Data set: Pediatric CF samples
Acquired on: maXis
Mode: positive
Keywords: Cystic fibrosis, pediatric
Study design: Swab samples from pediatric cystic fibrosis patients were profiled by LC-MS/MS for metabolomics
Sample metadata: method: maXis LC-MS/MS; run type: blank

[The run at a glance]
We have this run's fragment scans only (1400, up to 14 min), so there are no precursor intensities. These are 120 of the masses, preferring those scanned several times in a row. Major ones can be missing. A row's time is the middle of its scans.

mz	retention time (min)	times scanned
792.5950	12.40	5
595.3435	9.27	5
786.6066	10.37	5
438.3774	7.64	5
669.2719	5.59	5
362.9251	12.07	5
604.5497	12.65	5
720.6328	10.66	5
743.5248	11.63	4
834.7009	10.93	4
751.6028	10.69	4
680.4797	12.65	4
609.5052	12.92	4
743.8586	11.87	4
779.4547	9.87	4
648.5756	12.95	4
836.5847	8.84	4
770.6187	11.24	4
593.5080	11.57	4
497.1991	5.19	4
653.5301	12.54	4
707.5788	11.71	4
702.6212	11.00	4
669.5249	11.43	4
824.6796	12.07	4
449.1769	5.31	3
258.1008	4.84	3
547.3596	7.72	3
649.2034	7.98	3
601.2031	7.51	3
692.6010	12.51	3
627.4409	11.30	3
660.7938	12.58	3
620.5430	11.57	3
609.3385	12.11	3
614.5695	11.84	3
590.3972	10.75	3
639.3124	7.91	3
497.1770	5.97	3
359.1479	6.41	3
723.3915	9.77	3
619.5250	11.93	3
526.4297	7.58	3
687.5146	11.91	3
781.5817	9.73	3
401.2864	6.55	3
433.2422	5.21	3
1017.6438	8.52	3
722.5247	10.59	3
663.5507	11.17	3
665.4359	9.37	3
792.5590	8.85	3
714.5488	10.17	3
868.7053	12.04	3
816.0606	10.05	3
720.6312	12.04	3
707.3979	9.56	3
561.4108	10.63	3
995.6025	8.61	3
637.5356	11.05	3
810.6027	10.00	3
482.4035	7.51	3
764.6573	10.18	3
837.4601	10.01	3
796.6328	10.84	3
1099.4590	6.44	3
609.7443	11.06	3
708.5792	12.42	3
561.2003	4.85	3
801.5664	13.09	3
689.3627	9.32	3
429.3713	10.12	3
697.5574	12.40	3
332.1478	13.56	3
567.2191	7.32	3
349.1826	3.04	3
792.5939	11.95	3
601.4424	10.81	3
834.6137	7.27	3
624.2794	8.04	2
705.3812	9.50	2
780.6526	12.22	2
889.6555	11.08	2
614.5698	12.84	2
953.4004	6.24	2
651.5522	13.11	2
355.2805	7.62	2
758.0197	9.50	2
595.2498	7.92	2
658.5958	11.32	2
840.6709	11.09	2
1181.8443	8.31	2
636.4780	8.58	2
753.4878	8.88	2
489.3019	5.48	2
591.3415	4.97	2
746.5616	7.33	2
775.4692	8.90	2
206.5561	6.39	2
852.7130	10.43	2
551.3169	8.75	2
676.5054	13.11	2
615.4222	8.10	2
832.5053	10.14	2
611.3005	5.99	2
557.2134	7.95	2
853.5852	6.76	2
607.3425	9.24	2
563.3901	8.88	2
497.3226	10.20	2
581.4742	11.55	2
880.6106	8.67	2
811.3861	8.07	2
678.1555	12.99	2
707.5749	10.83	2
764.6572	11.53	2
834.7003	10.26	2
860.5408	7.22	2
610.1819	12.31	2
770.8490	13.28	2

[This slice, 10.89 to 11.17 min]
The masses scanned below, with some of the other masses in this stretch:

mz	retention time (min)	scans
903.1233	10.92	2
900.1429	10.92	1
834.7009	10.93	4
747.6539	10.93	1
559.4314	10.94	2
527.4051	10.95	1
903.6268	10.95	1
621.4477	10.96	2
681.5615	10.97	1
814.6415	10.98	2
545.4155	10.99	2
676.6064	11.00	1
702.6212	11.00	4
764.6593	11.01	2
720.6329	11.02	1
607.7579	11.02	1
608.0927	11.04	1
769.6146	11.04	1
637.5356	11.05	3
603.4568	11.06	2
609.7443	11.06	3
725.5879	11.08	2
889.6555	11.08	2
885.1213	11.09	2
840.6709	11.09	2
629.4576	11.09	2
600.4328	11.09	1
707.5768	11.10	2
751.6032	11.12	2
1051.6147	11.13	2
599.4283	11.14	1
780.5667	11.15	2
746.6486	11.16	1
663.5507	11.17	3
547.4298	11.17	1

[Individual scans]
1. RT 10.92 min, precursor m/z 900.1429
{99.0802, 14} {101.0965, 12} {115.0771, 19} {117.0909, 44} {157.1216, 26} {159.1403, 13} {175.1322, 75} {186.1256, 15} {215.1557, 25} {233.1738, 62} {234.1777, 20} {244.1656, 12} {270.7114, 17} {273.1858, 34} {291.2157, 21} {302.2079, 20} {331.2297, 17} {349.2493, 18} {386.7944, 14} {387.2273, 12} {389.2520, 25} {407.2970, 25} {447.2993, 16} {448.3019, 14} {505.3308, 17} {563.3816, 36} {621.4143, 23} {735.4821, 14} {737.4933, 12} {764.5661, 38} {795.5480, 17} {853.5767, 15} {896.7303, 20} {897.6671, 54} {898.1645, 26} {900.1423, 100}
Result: Fragments with one fitting formula: 117.0909 C6H13O2+, 101.0965 C6H13O+, 99.0802 C6H11O+.

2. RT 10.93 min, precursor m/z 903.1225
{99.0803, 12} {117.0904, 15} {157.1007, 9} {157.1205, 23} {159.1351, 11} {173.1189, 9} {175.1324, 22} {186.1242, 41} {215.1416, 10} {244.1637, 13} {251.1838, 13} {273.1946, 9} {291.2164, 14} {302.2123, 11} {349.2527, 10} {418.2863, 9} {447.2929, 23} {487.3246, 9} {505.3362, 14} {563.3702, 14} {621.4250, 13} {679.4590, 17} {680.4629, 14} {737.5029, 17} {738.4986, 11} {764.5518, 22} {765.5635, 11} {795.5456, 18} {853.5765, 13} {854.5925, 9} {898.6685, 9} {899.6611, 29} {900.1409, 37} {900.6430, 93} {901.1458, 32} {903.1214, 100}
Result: Fragments with one fitting formula: 157.1007 C12H13+, 99.0803 C6H11O+.

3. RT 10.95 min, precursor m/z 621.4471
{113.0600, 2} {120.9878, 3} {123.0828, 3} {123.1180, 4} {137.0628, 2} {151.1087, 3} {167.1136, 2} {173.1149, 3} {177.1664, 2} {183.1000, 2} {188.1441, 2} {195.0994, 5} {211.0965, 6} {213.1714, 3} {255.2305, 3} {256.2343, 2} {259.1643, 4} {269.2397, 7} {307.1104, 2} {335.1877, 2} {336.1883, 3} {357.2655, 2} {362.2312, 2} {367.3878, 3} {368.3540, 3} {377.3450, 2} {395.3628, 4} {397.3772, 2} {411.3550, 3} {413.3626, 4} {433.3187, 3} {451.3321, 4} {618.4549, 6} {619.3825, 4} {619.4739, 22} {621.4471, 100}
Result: Ion formula probably C38H62NaO5+. Another ion of the same compound would help confirm this.

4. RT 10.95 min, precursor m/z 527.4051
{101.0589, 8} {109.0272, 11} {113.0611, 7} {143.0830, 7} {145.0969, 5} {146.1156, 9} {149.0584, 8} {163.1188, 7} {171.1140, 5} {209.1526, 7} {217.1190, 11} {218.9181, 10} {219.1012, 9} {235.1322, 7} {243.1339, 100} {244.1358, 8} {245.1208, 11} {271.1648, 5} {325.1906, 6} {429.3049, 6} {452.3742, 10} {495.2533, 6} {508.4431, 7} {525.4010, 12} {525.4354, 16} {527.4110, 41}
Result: Ion formula probably C32H56NaO4+. Another ion of the same compound would help confirm this.

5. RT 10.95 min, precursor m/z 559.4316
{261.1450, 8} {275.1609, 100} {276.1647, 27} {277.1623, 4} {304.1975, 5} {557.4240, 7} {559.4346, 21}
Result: Ion formula probably C33H60NaO5+. A better scan would help confirm this.

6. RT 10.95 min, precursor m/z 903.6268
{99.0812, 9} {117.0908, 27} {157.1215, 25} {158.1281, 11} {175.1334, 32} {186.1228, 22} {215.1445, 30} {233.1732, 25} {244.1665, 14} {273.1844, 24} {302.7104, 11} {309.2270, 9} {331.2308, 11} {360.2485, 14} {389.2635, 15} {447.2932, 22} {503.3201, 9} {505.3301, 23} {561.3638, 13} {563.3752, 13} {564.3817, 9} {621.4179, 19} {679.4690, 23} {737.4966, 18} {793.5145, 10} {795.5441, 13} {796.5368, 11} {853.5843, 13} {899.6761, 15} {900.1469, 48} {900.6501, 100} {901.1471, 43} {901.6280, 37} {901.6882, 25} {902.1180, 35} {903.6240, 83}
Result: Fragments with one fitting formula: 158.1281 C7H16N3O+, 117.0908 C6H13O2+.

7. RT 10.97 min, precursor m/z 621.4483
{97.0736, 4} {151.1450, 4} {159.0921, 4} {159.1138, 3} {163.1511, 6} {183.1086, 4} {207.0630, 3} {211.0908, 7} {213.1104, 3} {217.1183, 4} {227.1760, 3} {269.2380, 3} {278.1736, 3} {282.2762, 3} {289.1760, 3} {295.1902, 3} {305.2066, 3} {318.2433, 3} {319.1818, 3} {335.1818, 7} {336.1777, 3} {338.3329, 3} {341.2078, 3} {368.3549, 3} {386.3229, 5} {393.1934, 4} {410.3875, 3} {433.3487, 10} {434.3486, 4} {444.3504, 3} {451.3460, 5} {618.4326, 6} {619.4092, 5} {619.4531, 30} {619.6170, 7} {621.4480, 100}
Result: Ion formula probably C38H62NaO5+. Another ion of the same compound would help confirm this.

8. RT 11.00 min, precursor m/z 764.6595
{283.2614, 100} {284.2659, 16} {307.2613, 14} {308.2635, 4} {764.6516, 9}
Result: Ion formula probably C43H90NO9+.
Ranked candidates for C43H86O9 [M+NH4]+: 0.48 CCCCCCCCCCCCCCCC(=O)OCCOCCOCCOCCOCCOCCOCCOCCCCCCCCCCCCC | 0.52 other

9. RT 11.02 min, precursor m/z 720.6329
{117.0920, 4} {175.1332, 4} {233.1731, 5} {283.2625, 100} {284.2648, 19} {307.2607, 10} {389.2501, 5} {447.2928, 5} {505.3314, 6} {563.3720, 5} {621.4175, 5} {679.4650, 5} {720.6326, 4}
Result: [M+NH4]+ of C41H82O8; a weak lead is CCCCCCCCCCCCCCCC(=O)OCCOCCOCCOCCOCCOCCOCCCCCCCCCCCCC or something close to it. A better scan would help confirm this.

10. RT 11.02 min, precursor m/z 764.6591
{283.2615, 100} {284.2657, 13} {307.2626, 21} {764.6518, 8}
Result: Fragment formulas: 307.2626 C20H35O2+, 283.2615 C18H35O2+. Ion formula probably C43H90NO9+.
Ranked candidates for C43H86O9 [M+NH4]+: 0.48 CCCCCCCCCCCCCCCC(=O)OCCOCCOCCOCCOCCOCCOCCOCCCCCCCCCCCCC | 0.52 other

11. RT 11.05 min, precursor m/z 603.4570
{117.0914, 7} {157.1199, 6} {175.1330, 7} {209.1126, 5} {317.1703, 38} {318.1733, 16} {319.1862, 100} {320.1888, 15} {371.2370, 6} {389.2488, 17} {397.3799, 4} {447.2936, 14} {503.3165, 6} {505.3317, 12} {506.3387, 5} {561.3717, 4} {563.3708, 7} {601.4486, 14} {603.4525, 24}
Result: Fragments: 319.1862 C17H28NaO4+, 317.1703 C17H26NaO4+, 117.0914 C6H13O2+. Ion formula probably C35H64NaO6+.
Ranked candidates for C35H64O6 [M+Na]+: 0.10 Giganin, CCCCCCCCCCCCCCC(O)C(O)CCC=CCCC(O)CCCCCC(O)CC1=CC(C)OC1=O | 0.05 Murisolin, CCCCCCCCCCCCC(O)C1CCC(C(O)CCCCCCCCCCC(O)CC2=CC(C)OC2=O)O1 | 0.04 CCCCCCCCCCCCCCC(O)C1CC(O)C(CCCCCCCCCC(O)CC2=CC(C)OC2=O)O1 | 0.04 Corossoline, CCCCCCCCCCCCC(O)C1CCC(C(O)CCCCC(O)CCCCCCCC2=CC(C)OC2=O)O1 | 0.03 Longifolicin, CCCCCCCCCCCCCCC(O)C1CCC(C(O)CCC(O)CCCCCCCC2=CC(C)OC2=O)O1 | 0.74 other

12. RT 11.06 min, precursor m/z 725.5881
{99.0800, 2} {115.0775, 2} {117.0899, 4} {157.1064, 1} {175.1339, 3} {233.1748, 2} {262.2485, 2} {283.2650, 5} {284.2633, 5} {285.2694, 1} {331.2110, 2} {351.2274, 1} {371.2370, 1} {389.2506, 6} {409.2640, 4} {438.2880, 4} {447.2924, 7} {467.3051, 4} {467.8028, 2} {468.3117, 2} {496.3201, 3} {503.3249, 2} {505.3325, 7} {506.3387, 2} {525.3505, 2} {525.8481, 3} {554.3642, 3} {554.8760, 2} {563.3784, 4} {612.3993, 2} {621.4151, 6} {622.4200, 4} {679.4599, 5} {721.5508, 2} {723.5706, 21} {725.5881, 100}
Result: Appears at about the same time as scan 9, and together they fit one molecule, C41H82O8, as [M+NH4]+ there and [M+Na]+ here. The ion is then C41H82NaO8+.

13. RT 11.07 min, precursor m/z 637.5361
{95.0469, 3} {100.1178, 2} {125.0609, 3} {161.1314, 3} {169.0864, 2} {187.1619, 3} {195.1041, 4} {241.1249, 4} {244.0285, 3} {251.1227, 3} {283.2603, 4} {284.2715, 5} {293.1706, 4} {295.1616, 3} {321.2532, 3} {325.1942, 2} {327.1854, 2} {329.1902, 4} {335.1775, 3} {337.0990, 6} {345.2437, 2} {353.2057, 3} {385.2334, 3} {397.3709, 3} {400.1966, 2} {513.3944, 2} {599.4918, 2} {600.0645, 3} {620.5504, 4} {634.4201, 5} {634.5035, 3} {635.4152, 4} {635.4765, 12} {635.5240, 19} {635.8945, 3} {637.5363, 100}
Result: Ion formula probably C39H73O6+. A better scan would help confirm this.

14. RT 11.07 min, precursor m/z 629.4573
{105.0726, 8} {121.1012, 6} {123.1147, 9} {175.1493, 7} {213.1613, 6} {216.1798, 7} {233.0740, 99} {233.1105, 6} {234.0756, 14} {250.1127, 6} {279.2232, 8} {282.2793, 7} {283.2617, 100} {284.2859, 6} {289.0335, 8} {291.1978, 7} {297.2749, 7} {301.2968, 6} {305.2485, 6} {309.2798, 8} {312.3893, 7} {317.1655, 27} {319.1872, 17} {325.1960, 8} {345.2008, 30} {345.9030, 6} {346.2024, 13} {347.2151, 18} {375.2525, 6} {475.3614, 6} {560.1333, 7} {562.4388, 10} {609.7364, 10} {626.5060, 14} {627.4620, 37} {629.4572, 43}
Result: Fragments with one fitting formula: 121.1012 C9H13+.

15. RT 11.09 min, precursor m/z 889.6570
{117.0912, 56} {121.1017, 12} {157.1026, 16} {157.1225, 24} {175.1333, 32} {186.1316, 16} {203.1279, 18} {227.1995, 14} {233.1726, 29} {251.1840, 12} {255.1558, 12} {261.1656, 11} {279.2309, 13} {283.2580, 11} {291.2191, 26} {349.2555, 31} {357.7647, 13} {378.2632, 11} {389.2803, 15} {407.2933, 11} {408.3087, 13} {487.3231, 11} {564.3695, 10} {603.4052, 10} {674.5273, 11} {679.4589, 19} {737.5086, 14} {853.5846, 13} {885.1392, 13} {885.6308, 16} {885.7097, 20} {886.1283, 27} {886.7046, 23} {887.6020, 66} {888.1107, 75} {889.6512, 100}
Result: Fragments with one fitting formula: 157.1225 C9H17O2+, 121.1017 C9H13+, 117.0912 C6H13O2+.

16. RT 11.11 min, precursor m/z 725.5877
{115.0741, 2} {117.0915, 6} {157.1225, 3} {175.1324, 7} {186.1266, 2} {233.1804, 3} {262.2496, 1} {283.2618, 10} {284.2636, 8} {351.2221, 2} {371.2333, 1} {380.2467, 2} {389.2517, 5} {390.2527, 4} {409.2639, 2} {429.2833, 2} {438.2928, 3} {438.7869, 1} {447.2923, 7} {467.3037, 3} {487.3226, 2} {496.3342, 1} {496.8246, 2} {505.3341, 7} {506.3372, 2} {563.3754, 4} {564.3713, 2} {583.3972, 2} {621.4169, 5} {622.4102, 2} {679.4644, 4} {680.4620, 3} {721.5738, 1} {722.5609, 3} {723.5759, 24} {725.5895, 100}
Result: Elutes with scan 9, and the two masses fit one molecule, C41H82O8, as [M+NH4]+ there and [M+Na]+ here. The ion is then C41H82NaO8+.

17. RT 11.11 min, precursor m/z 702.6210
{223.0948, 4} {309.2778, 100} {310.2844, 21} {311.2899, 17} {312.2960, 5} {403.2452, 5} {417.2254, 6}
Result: Assigned ions: 309.2778 C20H37O2+, 223.0948 C12H15O4+. Ion formula probably C41H84NO7+.

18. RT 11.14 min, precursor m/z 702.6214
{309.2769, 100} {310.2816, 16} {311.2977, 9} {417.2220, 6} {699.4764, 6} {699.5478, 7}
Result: Ion formula probably C41H84NO7+.

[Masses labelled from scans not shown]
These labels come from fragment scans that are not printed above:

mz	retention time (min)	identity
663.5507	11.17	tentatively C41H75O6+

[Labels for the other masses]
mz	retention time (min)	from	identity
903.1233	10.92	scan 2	unknown
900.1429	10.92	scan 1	unknown
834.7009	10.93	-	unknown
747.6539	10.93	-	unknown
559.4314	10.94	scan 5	tentatively C33H60NaO5+
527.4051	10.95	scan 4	tentatively C32H56NaO4+
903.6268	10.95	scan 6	unknown
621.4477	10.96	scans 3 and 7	tentatively C38H62NaO5+
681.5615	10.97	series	likely a PEG-type polymer or detergent, in a series 44.026 Da apart in neutral mass
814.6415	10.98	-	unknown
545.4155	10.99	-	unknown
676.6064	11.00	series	likely a PEG-type polymer or detergent, in a series 44.026 Da apart in neutral mass
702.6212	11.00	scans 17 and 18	tentatively C41H84NO7+
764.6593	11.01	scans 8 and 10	tentatively C43H90NO9+, in a PEG-type series, so probably a contaminant
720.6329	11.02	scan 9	tentatively CCCCCCCCCCCCCCCC(=O)OCCOCCOCCOCCOCCOCCOCCCCCCCCCCCCC or an isomer, C41H82O8 [M+NH4]+, usually a lab contaminant
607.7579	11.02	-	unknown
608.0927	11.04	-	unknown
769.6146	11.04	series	likely a PEG-type polymer or detergent, in a series 44.026 Da apart in neutral mass
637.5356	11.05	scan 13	tentatively C39H73O6+, in a PEG-type series, so probably a contaminant
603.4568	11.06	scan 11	tentatively C35H64NaO6+
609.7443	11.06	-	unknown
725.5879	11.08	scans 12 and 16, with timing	probably [M+Na]+ of the molecule that gives 720.6329 (C41H82O8), usually a lab contaminant
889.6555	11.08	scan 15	unknown
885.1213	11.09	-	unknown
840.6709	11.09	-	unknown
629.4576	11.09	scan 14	unknown
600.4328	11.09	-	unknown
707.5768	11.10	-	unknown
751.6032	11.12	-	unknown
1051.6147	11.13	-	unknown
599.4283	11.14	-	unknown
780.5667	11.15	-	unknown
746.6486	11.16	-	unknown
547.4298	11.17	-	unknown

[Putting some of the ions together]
- At 11.02 min, 2 masses probably come from one molecule, tentatively CCCCCCCCCCCCCCCC(=O)OCCOCCOCCOCCOCCOCCOCCCCCCCCCCCCC or an isomer (C41H82O8), usually a lab contaminant: 720.6329 [M+NH4]+ and 725.5879 [M+Na]+.